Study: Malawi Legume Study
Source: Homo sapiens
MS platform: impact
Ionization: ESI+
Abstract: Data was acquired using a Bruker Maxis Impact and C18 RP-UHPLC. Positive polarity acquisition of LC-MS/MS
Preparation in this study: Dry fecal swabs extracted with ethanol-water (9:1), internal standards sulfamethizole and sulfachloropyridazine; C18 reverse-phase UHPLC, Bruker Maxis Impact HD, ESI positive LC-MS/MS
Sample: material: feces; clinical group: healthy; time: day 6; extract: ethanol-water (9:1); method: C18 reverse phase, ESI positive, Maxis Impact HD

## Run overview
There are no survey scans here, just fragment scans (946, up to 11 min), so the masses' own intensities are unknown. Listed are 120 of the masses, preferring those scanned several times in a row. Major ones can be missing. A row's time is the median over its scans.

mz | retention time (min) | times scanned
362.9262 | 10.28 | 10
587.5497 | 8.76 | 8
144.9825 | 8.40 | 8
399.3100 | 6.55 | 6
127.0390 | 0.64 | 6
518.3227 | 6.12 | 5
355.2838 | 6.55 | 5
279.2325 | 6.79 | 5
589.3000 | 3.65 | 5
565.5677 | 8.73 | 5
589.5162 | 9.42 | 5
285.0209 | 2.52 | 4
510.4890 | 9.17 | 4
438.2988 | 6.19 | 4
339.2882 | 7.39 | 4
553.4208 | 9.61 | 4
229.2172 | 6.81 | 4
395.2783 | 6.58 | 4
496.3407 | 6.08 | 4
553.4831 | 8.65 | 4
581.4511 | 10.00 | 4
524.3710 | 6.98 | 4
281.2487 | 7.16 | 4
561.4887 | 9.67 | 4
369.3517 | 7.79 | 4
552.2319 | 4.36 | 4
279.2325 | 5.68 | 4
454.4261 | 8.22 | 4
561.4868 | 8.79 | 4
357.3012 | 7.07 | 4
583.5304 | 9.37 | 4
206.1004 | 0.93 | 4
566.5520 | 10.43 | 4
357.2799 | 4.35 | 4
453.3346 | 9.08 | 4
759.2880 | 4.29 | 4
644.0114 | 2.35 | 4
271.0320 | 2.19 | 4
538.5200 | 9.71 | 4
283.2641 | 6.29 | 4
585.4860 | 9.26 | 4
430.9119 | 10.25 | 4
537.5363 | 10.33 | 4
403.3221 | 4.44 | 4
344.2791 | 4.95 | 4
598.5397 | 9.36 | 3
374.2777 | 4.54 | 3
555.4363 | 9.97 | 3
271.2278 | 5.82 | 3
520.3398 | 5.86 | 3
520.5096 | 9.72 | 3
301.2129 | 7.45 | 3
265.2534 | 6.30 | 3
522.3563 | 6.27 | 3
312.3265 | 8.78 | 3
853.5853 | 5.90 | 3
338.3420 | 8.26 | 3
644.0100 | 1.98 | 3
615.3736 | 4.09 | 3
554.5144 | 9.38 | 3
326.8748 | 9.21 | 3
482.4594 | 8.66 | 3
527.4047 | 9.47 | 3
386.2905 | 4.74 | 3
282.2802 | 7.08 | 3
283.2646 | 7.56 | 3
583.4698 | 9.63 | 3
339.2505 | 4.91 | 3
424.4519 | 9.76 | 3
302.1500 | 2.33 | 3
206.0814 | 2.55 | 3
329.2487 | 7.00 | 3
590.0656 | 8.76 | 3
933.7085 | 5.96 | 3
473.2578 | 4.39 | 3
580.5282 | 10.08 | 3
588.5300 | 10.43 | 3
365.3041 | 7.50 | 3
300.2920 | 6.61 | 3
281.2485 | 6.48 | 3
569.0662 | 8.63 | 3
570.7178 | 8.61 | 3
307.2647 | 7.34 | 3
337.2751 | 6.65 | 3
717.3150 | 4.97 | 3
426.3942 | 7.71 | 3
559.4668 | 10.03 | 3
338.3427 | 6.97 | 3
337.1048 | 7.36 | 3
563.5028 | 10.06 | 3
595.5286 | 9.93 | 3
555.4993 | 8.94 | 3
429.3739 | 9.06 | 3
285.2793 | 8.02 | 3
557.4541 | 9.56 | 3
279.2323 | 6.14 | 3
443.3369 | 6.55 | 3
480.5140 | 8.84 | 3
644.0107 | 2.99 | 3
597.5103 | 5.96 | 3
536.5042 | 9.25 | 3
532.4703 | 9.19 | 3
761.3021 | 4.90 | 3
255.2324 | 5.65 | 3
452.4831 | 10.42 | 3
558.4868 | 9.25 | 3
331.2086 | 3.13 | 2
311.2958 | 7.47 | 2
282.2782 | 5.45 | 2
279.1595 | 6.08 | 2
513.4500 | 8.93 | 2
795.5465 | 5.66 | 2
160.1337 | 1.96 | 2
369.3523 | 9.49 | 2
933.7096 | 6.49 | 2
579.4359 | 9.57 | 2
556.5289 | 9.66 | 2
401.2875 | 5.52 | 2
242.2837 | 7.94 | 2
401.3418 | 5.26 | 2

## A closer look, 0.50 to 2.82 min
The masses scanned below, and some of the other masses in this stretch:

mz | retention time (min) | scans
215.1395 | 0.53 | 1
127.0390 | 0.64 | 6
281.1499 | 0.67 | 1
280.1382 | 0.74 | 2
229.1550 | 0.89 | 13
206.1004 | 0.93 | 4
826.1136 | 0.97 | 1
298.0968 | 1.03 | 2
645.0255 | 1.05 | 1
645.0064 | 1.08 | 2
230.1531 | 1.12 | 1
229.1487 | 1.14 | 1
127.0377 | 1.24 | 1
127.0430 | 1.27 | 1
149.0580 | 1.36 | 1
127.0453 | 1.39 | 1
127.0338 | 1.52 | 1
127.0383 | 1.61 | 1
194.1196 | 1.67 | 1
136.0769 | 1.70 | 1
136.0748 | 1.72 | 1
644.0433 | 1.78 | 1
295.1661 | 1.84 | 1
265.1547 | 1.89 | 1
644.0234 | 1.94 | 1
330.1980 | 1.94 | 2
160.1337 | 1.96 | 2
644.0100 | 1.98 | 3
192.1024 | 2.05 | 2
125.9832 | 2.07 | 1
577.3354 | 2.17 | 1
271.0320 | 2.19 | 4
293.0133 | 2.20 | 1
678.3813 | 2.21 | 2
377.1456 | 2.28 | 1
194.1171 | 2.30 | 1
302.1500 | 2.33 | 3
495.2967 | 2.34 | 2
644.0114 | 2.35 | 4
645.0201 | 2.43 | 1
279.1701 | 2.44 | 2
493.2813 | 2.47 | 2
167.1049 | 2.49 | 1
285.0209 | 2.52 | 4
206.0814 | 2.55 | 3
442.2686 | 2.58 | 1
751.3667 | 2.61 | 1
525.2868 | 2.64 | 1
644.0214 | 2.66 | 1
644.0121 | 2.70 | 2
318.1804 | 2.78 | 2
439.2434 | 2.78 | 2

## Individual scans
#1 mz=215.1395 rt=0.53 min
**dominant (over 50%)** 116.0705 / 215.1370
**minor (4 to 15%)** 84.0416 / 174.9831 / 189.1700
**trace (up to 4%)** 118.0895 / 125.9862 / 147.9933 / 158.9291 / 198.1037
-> Formula candidates: C10H19N2O3+ 0.08. Small ions: 116.0705 C5H10NO2+.

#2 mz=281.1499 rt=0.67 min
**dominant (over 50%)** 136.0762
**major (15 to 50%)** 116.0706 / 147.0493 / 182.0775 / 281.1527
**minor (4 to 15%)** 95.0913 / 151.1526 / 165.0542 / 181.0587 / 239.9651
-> Likely formula C14H20N2O4 ([M+H]+, ion C14H21N2O4+).
Assigned peaks: 116.0706 C5H10NO2+; 136.0762 C8H10NO+; 165.0542 C9H9O3+; 281.1527 precursor

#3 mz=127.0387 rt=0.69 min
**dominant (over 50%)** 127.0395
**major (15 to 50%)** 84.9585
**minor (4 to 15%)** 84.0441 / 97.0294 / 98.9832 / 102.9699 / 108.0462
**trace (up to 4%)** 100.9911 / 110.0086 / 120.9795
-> Ion formula probably C6H7O3+. A better scan would help confirm this.

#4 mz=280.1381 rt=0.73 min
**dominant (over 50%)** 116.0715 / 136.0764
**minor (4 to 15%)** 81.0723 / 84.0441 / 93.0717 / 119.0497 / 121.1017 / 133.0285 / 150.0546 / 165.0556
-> Formula candidates: C11H22NO7+ 0.30; C15H22NO2S+ 0.18. Small ions: 136.0764 C8H10NO+, 121.1017 C9H13+, 116.0715 C5H10NO2+, 84.0441 C4H6NO+. Often a marker: 136.0764 (tyrosine immonium); isomers are possible.

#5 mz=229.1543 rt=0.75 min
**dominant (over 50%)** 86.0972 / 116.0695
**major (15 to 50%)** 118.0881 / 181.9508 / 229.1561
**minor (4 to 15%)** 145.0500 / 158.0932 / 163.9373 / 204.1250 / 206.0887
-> Composition C11H21N2O3+; not identified further. A better scan would help confirm this.

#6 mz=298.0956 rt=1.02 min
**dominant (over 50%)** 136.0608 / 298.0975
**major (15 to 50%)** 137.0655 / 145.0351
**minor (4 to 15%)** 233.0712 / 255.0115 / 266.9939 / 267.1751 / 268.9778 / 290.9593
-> Ion formula probably C11H16N5O3S+. A better scan would help confirm this.

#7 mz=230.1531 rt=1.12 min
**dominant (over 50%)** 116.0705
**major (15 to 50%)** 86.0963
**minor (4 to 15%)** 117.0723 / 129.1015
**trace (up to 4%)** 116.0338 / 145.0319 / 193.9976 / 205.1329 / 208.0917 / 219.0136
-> Small ions: 86.0963 C5H12N+. Often a marker: 86.0963 (leucine or isoleucine immonium); isomers are possible.

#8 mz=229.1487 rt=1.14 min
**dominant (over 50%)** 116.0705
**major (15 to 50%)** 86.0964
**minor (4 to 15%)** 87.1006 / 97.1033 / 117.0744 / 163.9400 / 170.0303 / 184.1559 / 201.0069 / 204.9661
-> Small ions: 86.0964 C5H12N+. Often a marker: 86.0964 (leucine or isoleucine immonium); isomers are possible.

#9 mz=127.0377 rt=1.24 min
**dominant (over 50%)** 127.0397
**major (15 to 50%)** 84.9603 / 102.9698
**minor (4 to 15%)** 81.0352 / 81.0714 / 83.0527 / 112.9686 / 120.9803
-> Reads as inorganic or metal-containing ion.

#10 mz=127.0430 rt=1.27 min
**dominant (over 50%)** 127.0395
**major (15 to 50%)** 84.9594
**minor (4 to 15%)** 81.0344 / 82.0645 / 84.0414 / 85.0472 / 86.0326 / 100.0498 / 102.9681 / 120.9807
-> Reads as inorganic or metal-containing ion.

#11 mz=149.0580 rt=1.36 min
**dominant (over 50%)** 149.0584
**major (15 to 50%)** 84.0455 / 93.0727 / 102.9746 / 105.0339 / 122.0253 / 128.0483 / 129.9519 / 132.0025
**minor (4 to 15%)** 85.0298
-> Ion formula probably C7H10NaO2+. A better scan would help confirm this.

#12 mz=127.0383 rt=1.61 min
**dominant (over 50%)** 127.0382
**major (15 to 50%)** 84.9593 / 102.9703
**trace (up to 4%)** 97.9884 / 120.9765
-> Reads as inorganic or metal-containing ion.

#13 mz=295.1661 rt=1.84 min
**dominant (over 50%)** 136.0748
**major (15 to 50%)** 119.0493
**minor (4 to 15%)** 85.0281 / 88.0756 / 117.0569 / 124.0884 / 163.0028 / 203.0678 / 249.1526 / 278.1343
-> Likely formula C15H22N2O4 ([M+H]+, ion C15H23N2O4+).

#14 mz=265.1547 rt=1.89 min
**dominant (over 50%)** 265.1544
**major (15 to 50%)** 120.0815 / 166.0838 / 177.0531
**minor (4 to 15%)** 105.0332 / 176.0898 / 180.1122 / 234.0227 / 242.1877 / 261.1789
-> Likely formula C14H20N2O3 ([M+H]+, ion C14H21N2O3+).

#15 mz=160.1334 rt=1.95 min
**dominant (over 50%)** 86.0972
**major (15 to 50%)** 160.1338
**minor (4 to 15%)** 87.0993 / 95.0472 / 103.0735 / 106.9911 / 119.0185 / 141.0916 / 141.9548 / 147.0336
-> Composition C8H18NO2+; not identified further. A better scan would help confirm this.
Assigned peaks: 86.0972 C5H12N+ (loss of C3H6O2); 160.1338 precursor

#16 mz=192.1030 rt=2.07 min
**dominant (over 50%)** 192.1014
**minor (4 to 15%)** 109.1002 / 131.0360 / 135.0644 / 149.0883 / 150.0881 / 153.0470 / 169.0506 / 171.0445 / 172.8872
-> Ion formula probably C11H14NO2+.

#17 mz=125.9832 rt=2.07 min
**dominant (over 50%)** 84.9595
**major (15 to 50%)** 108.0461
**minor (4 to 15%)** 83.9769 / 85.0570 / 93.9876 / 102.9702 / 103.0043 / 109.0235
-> Reads as inorganic or metal-containing ion. A better scan would help confirm this.

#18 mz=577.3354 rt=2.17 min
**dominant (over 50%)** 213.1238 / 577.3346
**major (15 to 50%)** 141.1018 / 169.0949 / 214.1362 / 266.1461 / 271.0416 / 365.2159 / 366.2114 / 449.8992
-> Ion formula probably C28H45N6O7+.
Assigned peaks: 141.1018 C7H13N2O+; 213.1238 C10H17N2O3+; 214.1362 C15H18O+•; 266.1461 C8H20N5O5+; 271.0416 C7H7N6O6+; 365.2159 C13H29N6O6+; 577.3346 precursor

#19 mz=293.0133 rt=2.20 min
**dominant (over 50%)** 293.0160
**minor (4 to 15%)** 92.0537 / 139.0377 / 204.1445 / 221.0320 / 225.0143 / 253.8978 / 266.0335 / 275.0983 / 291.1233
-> Ion formula probably C9H10N4NaO2S2+. A better scan would help confirm this.

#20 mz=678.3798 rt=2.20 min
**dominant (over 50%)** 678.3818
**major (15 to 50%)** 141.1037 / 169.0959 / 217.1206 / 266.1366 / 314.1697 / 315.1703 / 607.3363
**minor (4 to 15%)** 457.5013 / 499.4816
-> Likely formula C32H51N7O9 ([M+H]+, ion C32H52N7O9+). A better scan would help confirm this.
Structure candidates for C32H51N7O9 [M+H]+, most likely first: 0.14 CC(N)C(=O)N1CCCC1C(=O)N1CCCC1C(=O)NC(C(=O)N1CCCC1C(=O)N1CCCC1C(=O)NC(C(=O)O)C(C)O)C(C)C (in silico); 0.86 something else
Assigned peaks: 141.1037 C7H13N2O+; 169.0959 C6H11N5O+•; 217.1206 C10H13N6+; 607.3363 C30H47N4O9+ (loss of C2H5N3); 678.3818 precursor

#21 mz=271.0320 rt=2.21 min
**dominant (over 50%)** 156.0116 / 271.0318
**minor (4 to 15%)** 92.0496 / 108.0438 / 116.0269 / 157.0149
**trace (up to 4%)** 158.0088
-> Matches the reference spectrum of sulfamethizole. Formula C9H10N4O2S2, ion [M+H]+, structure Cc1nnc(NS(=O)(=O)c2ccc(N)cc2)s1.
Assigned peaks: 92.0496 C6H6N+; 108.0438 C6H6NO+; 116.0269 C3H6N3S+; 156.0116 C6H6NO2S+; 158.0088 C6H8NS2+; 271.0318 precursor

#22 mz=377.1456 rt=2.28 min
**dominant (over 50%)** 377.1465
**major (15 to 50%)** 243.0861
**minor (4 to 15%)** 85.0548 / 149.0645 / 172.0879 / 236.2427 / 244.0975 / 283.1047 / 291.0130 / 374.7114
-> Tentatively Riboflavin, Cc1cc2nc3c(=O)[nH]c(=O)nc-3n(CC(O)C(O)C(O)CO)c2cc1C (C17H20N4O6, [M+H]+).

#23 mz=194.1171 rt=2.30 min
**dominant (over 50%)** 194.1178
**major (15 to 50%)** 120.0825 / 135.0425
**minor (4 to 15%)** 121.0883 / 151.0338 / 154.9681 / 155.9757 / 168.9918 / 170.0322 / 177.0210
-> Composition C11H16NO2+; not identified further. A better scan would help confirm this.

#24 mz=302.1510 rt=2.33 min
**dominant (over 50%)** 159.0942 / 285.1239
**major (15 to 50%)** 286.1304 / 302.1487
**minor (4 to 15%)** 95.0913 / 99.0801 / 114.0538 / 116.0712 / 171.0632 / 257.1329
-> Composition C16H20N3O3+; not identified further. Class: Carboxylic acids and derivatives.
Assigned peaks: 99.0801 C6H11O+; 116.0712 C5H10NO2+; 285.1239 C16H17N2O3+ (loss of NH3); 286.1304 C16H18N2O3+•; 302.1487 precursor

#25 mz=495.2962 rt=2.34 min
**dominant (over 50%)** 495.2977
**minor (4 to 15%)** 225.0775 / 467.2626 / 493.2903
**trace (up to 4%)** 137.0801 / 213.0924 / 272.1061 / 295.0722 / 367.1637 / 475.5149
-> Composition C28H39N4O4+; not identified further. A better scan would help confirm this.

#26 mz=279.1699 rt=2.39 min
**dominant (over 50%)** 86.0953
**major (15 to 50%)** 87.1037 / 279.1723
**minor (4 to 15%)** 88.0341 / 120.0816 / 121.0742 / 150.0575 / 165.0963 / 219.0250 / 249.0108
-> Likely formula C15H22N2O3 ([M+H]+, ion C15H23N2O3+).

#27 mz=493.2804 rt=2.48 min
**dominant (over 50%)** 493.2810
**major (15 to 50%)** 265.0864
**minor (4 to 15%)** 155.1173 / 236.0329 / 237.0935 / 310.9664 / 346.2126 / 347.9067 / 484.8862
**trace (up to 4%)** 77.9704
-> [M+H]+ of C28H36N4O4; a weak lead is O=C1C2c3cc(ccc3OC2c2ccc(O)cc2)C2CC(O)=NCCCN1CCCCNCCCN2 or something close to it. A better scan would help confirm this.
Structure candidates for C28H36N4O4 [M+H]+, most likely first: 0.34 O=C1C2c3cc(ccc3OC2c2ccc(O)cc2)C2CC(O)=NCCCN1CCCCNCCCN2; 0.10 O=C1CC2NCCCNCCCCN(CCCN1)C(=O)C1c3c(cccc32)OC1c1ccc(O)cc1; 0.05 O=C1CC2NCCCNCCCCN(CCCN1)C(=O)C=Cc1ccc(O)c(c1)Oc1ccc2cc1; 0.51 something else
Assigned peaks: 155.1173 C8H15N2O+; 265.0864 C17H13O3+; 346.2126 C19H28N3O3+; 493.2810 precursor

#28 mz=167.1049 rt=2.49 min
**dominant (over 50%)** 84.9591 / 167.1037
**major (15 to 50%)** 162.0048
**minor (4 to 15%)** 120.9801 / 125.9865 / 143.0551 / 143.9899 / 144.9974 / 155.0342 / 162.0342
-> Reads as inorganic or metal-containing ion. A better scan would help confirm this.

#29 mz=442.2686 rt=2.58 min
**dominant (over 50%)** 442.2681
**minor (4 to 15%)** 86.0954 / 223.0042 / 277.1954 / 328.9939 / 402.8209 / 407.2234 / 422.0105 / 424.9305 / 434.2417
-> Ion formula probably C25H36N3O4+. A better scan would help confirm this.

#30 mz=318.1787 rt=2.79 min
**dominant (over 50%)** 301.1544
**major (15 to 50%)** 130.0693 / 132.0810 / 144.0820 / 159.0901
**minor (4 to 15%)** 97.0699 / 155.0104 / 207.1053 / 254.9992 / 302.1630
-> Small ions: 132.0810 C9H10N+.

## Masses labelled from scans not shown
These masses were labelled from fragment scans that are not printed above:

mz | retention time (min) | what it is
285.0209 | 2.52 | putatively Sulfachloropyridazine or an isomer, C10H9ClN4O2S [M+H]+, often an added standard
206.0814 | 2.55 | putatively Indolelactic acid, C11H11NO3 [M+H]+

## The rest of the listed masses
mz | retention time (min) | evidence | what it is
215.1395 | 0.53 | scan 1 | unassigned
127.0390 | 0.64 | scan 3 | tentatively C6H7O3+
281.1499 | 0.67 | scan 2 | probably C14H20N2O4 [M+H]+
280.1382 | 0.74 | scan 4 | unassigned
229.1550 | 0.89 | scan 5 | probably C11H21N2O3+
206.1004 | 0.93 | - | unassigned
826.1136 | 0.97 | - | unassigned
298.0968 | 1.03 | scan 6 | tentatively C11H16N5O3S+
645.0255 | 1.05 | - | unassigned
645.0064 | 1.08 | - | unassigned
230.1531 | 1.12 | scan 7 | unassigned
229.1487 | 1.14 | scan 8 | unassigned
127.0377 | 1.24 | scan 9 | probably an inorganic or metal-containing ion
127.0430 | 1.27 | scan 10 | probably an inorganic or metal-containing ion
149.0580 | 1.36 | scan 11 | tentatively C7H10NaO2+
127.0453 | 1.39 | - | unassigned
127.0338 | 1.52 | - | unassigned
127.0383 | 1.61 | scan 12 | probably an inorganic or metal-containing ion
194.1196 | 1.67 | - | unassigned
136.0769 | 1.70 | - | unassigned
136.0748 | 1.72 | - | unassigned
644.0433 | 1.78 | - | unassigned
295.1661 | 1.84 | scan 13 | probably C15H22N2O4 [M+H]+
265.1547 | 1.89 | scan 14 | probably C14H20N2O3 [M+H]+
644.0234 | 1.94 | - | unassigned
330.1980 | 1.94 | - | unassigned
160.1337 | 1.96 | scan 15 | probably C8H18NO2+
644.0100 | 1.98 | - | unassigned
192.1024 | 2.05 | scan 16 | tentatively C11H14NO2+
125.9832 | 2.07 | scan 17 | probably an inorganic or metal-containing ion
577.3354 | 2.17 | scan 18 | tentatively C28H45N6O7+
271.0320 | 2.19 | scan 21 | putatively sulfamethizole, C9H10N4O2S2 [M+H]+, often an added standard
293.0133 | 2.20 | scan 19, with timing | probably [M+Na]+ of the molecule that gives 271.0320 (putatively sulfamethizole), often an added standard
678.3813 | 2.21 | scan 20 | probably C32H51N7O9 [M+H]+
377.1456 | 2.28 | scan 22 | tentatively Riboflavin, C17H20N4O6 [M+H]+
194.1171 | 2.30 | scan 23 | probably C11H16NO2+
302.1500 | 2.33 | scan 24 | C16H20N3O3+
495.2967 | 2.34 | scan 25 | probably C28H39N4O4+
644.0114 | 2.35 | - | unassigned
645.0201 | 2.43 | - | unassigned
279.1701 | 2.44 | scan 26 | probably C15H22N2O3 [M+H]+
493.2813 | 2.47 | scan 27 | tentatively O=C1C2c3cc(ccc3OC2c2ccc(O)cc2)C2CC(O)=NCCCN1CCCCNCCCN2 or an isomer, C28H36N4O4 [M+H]+
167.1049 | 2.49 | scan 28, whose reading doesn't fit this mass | unassigned
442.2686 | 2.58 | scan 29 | tentatively C25H36N3O4+
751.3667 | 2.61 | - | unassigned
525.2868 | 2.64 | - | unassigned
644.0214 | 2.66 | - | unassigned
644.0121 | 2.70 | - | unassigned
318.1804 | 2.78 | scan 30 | unassigned
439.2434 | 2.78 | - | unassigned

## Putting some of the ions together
- At 2.19 min, 2 masses probably come from one molecule, putatively sulfamethizole (C9H10N4O2S2), often an added standard: 271.0320 [M+H]+ and 293.0133 [M+Na]+.